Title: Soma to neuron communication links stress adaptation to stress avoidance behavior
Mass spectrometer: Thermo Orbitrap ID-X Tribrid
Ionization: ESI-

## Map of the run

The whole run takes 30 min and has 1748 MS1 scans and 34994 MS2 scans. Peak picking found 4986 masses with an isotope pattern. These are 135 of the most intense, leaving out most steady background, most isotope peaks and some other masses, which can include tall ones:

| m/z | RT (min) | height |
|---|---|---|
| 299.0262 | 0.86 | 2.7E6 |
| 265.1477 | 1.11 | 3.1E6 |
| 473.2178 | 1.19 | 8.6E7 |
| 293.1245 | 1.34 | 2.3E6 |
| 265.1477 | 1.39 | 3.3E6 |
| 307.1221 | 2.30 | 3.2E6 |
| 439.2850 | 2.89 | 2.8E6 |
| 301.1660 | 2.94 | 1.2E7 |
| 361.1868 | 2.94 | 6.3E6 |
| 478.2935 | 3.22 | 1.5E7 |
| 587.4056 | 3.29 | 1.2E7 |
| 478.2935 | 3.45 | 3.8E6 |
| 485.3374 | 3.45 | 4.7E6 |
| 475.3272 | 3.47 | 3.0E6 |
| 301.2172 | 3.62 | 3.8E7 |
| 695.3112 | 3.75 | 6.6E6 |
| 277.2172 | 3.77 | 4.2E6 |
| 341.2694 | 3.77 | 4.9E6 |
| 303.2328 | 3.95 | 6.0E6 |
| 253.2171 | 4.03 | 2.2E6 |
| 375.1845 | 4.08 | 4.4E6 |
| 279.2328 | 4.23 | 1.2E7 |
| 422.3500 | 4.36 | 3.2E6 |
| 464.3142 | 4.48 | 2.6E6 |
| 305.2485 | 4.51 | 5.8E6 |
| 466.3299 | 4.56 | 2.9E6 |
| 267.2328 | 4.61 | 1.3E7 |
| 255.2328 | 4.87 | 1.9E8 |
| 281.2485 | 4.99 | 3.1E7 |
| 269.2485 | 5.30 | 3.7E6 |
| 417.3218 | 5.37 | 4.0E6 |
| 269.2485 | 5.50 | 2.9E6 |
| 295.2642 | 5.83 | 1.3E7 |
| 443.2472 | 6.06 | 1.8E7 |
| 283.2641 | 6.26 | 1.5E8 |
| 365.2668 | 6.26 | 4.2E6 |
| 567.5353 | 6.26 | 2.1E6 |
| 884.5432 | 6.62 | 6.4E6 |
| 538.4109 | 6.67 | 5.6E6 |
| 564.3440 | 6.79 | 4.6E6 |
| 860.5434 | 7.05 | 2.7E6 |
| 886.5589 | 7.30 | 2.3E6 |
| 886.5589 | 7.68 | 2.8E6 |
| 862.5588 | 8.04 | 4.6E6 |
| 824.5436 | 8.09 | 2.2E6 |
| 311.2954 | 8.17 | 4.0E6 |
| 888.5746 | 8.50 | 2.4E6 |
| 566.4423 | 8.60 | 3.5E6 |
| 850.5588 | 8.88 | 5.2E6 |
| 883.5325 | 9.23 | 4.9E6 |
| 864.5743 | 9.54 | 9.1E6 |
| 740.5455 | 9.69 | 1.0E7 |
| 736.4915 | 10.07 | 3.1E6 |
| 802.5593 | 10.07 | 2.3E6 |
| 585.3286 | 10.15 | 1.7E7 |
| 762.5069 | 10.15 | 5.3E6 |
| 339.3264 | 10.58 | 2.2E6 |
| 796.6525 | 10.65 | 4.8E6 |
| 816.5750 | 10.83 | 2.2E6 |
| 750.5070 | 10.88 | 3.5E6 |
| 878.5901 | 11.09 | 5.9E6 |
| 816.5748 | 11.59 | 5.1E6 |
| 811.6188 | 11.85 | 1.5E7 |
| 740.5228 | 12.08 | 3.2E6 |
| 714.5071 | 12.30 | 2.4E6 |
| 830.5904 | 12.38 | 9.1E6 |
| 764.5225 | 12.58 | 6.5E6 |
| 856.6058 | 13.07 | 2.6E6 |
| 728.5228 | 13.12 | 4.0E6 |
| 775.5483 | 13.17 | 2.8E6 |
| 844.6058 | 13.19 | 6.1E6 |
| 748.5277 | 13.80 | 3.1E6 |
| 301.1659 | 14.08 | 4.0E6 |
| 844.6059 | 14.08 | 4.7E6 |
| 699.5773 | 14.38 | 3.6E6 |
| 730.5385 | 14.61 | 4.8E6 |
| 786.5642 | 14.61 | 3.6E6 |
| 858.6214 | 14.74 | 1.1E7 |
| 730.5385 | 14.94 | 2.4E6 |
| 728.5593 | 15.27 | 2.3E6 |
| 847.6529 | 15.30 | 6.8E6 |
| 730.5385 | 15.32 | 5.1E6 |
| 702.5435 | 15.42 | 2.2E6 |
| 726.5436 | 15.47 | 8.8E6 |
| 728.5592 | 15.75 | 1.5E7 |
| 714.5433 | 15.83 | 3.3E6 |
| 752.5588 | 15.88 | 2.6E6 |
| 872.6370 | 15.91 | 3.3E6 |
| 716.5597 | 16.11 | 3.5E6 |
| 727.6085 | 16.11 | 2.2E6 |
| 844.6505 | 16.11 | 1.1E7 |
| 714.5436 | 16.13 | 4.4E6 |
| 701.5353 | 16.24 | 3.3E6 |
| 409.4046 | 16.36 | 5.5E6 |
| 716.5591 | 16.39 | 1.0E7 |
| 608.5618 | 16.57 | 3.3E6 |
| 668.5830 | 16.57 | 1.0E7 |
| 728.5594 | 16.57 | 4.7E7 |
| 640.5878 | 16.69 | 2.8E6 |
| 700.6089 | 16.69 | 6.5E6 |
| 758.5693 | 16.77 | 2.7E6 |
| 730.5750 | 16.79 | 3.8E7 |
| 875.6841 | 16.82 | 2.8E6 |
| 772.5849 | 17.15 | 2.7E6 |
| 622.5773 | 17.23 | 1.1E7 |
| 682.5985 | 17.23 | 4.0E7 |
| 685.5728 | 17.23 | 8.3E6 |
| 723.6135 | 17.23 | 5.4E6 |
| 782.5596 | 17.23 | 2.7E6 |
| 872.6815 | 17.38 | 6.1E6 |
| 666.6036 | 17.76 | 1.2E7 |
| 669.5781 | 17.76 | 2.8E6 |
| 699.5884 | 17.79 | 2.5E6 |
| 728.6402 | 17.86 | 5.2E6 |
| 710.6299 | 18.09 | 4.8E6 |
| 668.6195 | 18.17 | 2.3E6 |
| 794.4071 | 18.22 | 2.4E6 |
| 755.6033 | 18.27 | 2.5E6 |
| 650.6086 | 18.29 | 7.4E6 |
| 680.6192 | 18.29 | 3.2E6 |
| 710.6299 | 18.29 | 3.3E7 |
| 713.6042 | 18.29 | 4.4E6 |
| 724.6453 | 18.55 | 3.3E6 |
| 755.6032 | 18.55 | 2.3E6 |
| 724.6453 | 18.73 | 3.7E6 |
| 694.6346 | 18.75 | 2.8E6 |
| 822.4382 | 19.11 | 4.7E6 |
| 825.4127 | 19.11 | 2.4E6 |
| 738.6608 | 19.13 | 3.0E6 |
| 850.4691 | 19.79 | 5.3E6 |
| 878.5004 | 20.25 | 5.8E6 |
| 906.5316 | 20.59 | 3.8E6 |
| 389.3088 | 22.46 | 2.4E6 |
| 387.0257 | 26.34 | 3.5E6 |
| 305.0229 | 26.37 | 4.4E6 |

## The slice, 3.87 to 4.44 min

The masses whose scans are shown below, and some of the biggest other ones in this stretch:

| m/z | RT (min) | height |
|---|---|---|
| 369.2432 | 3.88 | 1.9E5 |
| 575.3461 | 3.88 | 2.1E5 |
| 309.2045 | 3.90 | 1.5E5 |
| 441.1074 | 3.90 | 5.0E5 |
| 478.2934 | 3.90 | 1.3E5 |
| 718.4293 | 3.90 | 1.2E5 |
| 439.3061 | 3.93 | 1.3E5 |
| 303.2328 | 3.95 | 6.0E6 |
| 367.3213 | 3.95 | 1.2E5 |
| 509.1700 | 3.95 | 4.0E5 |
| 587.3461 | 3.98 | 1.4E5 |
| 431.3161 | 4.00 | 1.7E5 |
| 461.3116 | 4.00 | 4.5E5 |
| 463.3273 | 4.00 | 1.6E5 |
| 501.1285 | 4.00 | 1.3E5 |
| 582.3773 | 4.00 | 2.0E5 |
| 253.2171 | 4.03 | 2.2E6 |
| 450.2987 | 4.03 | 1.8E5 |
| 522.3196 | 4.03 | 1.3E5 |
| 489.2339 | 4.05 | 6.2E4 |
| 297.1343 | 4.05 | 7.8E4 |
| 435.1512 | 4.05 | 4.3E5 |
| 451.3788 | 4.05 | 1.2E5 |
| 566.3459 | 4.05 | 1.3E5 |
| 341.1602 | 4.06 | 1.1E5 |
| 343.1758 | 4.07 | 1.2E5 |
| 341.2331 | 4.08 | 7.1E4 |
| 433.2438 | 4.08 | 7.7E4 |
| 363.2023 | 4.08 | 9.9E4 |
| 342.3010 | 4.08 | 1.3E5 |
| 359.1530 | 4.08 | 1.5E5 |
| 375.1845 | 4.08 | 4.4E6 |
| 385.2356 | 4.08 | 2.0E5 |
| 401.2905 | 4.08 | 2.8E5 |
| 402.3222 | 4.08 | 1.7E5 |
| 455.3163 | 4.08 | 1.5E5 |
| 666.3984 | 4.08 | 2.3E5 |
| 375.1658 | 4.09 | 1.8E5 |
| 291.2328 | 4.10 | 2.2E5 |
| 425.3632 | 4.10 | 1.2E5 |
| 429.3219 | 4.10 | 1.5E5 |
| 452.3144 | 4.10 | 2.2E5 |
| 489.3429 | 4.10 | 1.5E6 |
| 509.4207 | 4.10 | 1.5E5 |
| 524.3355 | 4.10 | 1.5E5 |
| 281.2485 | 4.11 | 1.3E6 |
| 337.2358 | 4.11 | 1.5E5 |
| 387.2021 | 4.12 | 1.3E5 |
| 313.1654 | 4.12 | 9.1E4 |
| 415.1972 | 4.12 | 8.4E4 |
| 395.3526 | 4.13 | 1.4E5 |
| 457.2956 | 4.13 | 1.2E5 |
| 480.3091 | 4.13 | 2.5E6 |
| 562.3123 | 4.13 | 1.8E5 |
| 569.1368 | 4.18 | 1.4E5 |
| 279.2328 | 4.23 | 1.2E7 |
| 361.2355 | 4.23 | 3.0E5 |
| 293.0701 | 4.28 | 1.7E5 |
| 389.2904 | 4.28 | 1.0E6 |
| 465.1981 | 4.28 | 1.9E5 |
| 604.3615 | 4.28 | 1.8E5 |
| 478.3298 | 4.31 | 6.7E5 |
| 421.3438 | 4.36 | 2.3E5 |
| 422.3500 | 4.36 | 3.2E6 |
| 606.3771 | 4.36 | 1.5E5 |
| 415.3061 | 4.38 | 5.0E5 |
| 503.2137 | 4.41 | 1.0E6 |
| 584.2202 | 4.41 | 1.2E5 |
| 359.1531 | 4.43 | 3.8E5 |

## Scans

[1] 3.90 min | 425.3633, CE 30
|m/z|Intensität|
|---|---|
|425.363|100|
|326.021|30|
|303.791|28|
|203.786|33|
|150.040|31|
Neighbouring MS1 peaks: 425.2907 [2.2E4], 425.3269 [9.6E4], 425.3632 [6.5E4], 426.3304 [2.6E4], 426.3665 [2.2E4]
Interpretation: Tentative composition C26H49O4-. A better scan would help confirm this. The spectrum may be mixed.

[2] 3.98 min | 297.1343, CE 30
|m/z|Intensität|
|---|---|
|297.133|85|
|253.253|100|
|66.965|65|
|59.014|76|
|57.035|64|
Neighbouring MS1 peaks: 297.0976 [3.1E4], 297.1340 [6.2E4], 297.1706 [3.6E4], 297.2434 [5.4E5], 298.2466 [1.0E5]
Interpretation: Tentative composition C15H21O6-. A better scan would help confirm this. The spectrum may be mixed.

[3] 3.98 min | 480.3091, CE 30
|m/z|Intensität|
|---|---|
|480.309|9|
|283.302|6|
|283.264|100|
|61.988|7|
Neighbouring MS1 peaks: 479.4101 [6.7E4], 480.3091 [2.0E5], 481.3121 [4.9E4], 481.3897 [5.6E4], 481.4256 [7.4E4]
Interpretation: A weak lead: LPE 18:0, C23H48NO7P, [M-H]-.
Annotated peaks:
m/z 283.264 C18H35O2-
m/z 283.302 C19H39O-
m/z 480.309 C23H47NO7P- (precursor)

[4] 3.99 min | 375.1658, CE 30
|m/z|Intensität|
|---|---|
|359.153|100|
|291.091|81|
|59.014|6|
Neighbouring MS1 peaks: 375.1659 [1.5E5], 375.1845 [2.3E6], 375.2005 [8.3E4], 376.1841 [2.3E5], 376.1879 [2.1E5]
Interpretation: Tentative composition C17H27O9-. A better scan would help confirm this. Some main peaks are unassigned, so the spectrum may be mixed. The spectrum may be mixed.

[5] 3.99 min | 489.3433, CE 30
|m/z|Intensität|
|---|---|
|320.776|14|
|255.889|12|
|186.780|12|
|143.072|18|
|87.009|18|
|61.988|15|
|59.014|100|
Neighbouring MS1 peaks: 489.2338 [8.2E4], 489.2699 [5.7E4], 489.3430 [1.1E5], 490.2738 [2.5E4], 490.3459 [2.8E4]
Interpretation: Tentative composition C26H49O8-. A better scan would help confirm this. The spectrum may be mixed.
Annotated peaks:
m/z 59.014 C2H3O2-
m/z 87.009 C3H3O3-
m/z 143.072 C7H11O3-

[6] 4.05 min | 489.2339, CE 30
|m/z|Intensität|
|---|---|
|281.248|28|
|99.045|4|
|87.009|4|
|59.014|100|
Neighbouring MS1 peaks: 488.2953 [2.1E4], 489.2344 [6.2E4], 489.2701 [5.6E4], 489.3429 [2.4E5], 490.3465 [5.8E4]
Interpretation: Tentative composition C23H37O11-. A better scan would help confirm this. The spectrum may be mixed.
Annotated peaks:
m/z 59.014 C2H3O2-
m/z 87.009 C3H3O3-
m/z 99.045 C5H7O2-
m/z 281.248 C18H33O2-

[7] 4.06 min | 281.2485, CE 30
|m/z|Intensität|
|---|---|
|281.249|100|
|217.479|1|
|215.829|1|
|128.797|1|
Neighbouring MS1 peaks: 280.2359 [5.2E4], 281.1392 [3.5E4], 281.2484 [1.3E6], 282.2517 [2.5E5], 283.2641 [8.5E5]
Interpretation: Tentative composition C18H33O2-. A better scan would help confirm this.

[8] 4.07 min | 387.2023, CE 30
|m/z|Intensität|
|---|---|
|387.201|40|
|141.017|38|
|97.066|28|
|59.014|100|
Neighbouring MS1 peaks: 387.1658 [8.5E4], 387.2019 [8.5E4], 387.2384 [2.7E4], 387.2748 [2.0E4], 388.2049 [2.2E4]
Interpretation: Tentative composition C19H31O8-. A better scan would help confirm this. The spectrum may be mixed.
Annotated peaks:
m/z 59.014 C2H3O2-
m/z 97.066 C6H9O-
m/z 387.201 C19H31O8- (precursor)

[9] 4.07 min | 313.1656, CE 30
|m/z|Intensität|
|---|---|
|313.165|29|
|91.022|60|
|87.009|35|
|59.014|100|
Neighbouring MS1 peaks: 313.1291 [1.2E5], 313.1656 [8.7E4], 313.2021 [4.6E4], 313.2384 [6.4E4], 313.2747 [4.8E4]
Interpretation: Tentative composition C16H25O6-. A better scan would help confirm this. The spectrum may be mixed.
Annotated peaks:
m/z 59.014 C2H3O2-
m/z 87.009 C3H3O3-
m/z 313.165 C16H25O6- (precursor)

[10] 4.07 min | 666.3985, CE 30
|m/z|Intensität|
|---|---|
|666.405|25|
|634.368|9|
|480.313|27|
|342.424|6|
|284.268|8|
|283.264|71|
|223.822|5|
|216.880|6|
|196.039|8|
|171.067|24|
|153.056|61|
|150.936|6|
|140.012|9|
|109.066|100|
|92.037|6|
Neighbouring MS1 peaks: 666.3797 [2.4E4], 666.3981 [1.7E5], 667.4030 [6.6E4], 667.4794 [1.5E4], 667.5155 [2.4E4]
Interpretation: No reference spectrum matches. No formula scored well.

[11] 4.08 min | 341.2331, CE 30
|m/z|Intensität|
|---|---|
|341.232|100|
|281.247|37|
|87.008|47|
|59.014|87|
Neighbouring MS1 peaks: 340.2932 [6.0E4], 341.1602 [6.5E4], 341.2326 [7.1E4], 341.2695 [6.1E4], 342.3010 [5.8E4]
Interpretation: Tentative composition C19H33O5-. The spectrum may be mixed.
Annotated peaks:
m/z 59.014 C2H3O2-
m/z 87.008 C3H3O3-
m/z 341.232 C19H33O5- (precursor)

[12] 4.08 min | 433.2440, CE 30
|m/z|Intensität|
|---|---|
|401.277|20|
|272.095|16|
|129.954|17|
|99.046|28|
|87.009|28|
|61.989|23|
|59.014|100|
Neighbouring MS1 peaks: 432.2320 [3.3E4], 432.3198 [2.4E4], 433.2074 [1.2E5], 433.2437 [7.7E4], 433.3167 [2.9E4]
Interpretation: Tentative composition C21H37O9-. The spectrum may be mixed.
Annotated peaks:
m/z 59.014 C2H3O2-
m/z 87.009 C3H3O3-
m/z 99.046 C5H7O2-

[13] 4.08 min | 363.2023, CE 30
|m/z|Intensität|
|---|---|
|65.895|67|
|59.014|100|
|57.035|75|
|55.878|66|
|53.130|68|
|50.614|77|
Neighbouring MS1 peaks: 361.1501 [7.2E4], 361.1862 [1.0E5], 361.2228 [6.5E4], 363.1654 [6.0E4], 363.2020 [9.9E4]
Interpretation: Tentative composition C17H31O8-. Some main peaks are unassigned, so the spectrum may be mixed.

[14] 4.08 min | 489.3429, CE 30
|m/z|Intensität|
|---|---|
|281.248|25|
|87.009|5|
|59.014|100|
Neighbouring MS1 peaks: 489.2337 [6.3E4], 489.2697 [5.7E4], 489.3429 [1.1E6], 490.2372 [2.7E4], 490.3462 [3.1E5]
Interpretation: Tentative composition C26H49O8-. A better scan would help confirm this.
Annotated peaks:
m/z 59.014 C2H3O2-
m/z 87.009 C3H3O3-
m/z 281.248 C18H33O2-

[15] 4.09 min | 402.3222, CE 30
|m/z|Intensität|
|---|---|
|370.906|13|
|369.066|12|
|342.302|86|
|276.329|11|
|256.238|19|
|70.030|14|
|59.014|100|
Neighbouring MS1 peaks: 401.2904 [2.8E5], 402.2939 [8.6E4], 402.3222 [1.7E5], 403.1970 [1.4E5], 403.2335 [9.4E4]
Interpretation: The ion is C22H44NO5-.
Annotated peaks:
m/z 59.014 C2H3O2-
m/z 70.030 C3H4NO-
m/z 342.302 C20H40NO3- (loss of C2H4O2)

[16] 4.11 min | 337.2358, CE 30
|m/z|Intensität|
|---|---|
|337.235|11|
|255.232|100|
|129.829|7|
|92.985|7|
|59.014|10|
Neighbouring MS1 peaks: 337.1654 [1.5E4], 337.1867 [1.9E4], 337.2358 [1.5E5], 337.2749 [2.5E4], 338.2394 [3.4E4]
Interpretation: Tentative composition C18H34NaO4-. Another ion of the same compound would help confirm this.
Annotated peaks:
m/z 59.014 C2H3O2-
m/z 255.232 C16H31O2- (loss of C2H3NaO2)
m/z 337.235 C18H34NaO4- (precursor)

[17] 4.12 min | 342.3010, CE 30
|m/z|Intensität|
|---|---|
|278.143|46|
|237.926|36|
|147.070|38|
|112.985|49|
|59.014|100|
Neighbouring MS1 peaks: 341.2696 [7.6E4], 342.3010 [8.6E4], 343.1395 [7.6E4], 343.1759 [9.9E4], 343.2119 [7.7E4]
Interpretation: The ion is C20H40NO3-.

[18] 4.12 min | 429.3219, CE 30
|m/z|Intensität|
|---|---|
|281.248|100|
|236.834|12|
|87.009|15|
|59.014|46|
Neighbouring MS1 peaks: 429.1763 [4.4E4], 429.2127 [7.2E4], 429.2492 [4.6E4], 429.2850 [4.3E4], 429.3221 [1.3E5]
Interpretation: Tentative composition C24H45O6-. A better scan would help confirm this. The spectrum may be mixed.
Annotated peaks:
m/z 59.014 C2H3O2-
m/z 87.009 C3H3O3-
m/z 281.248 C18H33O2-

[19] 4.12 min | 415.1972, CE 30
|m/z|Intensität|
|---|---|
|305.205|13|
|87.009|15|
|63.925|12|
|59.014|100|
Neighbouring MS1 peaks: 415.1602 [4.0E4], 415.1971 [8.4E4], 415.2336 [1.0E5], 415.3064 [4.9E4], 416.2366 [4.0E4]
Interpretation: The ion is C20H31O9-. A better scan would help confirm this. The spectrum may be mixed.
Annotated peaks:
m/z 59.014 C2H3O2-
m/z 87.009 C3H3O3-

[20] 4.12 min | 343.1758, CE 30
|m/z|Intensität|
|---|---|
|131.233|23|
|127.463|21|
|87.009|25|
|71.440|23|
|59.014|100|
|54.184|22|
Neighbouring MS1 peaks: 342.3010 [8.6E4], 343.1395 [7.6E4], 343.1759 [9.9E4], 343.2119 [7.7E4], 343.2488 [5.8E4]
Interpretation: The ion is C17H27O7-. The spectrum may be mixed.
Annotated peaks:
m/z 59.014 C2H3O2-
m/z 87.009 C3H3O3-

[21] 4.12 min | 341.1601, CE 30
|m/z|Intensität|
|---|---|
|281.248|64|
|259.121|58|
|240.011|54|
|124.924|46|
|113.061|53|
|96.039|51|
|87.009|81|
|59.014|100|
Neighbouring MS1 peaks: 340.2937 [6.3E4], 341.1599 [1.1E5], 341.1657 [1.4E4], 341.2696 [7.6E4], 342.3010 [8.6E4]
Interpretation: Tentative composition C17H25O7-. The spectrum may be mixed.

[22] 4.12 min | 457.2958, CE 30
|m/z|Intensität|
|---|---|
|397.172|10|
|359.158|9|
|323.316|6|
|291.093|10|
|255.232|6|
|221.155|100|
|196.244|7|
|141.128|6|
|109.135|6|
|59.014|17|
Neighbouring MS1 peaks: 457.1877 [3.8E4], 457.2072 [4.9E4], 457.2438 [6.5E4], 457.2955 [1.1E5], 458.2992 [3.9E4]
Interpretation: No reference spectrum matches. Formula candidates: C28H41O5- 0.75. Top candidate: [M-H]- of C28H42O5. If C28H41O5-: fragment formulas: 255.232 C16H31O2-, 221.155 C14H21O2-, 141.128 C9H17O-, 59.014 C2H3O2-. The spectrum may be mixed.

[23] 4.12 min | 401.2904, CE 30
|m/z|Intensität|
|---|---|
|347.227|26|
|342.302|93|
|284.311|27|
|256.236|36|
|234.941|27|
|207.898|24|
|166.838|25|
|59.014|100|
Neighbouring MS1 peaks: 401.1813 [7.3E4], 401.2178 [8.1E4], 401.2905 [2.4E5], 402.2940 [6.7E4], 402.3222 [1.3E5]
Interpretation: Tentative composition C22H41O6-. Some main peaks are unassigned, so the spectrum may be mixed. The spectrum may be mixed.

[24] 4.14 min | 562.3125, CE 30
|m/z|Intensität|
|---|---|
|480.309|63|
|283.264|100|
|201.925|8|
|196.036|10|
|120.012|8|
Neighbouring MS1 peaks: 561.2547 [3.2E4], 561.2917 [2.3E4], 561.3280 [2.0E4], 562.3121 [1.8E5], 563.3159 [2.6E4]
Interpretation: Elutes with scan 3, and the two masses fit one molecule, C23H48NO7P, as [M-H]- there and [M-H+CH3COONa]- here. Going by this scan only: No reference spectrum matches. Formula candidates: C29H44N3O8- 0.27.

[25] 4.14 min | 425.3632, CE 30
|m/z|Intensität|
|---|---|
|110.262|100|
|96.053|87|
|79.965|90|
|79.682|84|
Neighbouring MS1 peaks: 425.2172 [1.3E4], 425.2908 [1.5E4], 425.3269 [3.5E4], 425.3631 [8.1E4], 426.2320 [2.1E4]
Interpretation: Tentative composition C26H49O4-. A better scan would help confirm this.

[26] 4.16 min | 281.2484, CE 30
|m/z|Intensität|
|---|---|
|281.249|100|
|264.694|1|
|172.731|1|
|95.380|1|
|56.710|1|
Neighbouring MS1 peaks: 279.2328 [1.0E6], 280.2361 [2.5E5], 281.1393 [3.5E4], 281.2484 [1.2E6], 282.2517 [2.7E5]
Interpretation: Tentative composition C18H33O2-. Another ion of the same compound would help confirm this.

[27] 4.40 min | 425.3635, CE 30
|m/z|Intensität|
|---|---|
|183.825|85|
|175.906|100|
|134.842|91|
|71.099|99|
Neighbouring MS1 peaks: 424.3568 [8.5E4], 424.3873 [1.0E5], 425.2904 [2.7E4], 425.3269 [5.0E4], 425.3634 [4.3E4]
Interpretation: Tentative composition C26H49O4-. A better scan would help confirm this. Some main peaks are unassigned, so the spectrum may be mixed. The spectrum may be mixed.

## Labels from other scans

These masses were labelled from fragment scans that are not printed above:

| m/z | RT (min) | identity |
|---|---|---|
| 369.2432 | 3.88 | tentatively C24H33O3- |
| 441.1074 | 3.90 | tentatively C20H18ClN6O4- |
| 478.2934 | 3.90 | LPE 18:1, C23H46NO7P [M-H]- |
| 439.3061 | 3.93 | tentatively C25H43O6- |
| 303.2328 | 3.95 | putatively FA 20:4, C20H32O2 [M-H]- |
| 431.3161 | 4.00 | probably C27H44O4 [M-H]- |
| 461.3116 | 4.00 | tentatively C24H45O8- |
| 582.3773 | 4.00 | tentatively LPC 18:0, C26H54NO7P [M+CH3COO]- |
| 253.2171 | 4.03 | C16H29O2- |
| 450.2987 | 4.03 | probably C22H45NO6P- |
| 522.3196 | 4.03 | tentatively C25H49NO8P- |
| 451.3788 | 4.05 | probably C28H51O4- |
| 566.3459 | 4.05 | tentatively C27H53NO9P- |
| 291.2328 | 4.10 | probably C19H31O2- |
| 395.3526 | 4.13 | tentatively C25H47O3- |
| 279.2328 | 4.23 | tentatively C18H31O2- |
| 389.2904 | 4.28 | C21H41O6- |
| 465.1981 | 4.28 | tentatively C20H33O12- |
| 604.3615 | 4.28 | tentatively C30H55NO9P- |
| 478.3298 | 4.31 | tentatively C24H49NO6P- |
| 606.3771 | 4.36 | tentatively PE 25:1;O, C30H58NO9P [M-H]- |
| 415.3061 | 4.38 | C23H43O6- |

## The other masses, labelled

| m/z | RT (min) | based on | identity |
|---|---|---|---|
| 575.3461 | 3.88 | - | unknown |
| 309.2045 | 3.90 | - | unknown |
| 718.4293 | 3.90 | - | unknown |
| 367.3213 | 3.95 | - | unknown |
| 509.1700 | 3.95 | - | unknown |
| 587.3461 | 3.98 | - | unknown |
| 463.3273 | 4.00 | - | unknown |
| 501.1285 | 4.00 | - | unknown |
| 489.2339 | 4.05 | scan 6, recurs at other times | tentatively C23H37O11- (the spectrum may be mixed) (perhaps background, or a peak's tail) |
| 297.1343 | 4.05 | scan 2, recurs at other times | tentatively C15H21O6- (the spectrum may be mixed) (perhaps background, or a peak's tail) |
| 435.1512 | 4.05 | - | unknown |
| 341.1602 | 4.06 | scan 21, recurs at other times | tentatively C17H25O7- (the spectrum may be mixed) (perhaps background, or a peak's tail) |
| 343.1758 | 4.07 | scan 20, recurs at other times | C17H27O7- (the spectrum may be mixed) (perhaps background, or a peak's tail) |
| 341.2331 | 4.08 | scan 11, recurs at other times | tentatively C19H33O5- (the spectrum may be mixed) (perhaps background, or a peak's tail) |
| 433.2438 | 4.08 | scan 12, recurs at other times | tentatively C21H37O9- (the spectrum may be mixed) (perhaps background, or a peak's tail) |
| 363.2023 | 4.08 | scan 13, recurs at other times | tentatively C17H31O8- (the spectrum may be mixed) (perhaps background, or a peak's tail) |
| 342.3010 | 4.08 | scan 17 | probably C20H40NO3- |
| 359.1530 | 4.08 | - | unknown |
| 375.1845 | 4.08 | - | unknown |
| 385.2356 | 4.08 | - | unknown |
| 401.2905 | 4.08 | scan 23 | tentatively C22H41O6- (the spectrum may be mixed) |
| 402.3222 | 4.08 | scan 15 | C22H44NO5- |
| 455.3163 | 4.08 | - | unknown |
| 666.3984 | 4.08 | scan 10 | unknown |
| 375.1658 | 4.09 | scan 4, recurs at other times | tentatively C17H27O9- (the spectrum may be mixed) (perhaps background, or a peak's tail) |
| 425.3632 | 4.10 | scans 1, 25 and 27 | tentatively C26H49O4- (the spectrum may be mixed) |
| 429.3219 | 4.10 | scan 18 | tentatively C24H45O6- (the spectrum may be mixed) |
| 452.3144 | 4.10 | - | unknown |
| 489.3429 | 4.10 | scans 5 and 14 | tentatively C26H49O8- (the spectrum may be mixed) |
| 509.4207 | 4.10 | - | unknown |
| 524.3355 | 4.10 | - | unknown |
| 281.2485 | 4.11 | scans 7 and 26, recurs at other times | tentatively C18H33O2- (perhaps background, or a peak's tail) |
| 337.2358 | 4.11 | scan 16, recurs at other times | tentatively C18H34NaO4- (perhaps background, or a peak's tail) |
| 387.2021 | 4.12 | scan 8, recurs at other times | tentatively C19H31O8- (the spectrum may be mixed) (perhaps background, or a peak's tail) |
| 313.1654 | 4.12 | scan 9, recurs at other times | tentatively C16H25O6- (the spectrum may be mixed) (perhaps background, or a peak's tail) |
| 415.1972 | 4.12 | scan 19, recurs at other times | probably C20H31O9- (the spectrum may be mixed) (perhaps background, or a peak's tail) |
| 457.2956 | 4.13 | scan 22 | unknown |
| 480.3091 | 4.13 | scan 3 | tentatively LPE 18:0, C23H48NO7P [M-H]- |
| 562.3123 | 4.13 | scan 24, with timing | probably [M-H+CH3COONa]- of the molecule that gives 480.3091 (tentatively LPE 18:0) |
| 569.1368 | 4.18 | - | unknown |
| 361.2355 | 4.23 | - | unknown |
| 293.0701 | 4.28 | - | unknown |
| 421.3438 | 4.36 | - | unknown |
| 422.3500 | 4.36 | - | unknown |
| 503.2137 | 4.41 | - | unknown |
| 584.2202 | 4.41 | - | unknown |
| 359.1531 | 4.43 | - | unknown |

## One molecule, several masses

- At 4.13 min, 2 masses probably come from one molecule, tentatively LPE 18:0 (C23H48NO7P): 480.3091 [M-H]- and 562.3123 [M-H+CH3COONa]-.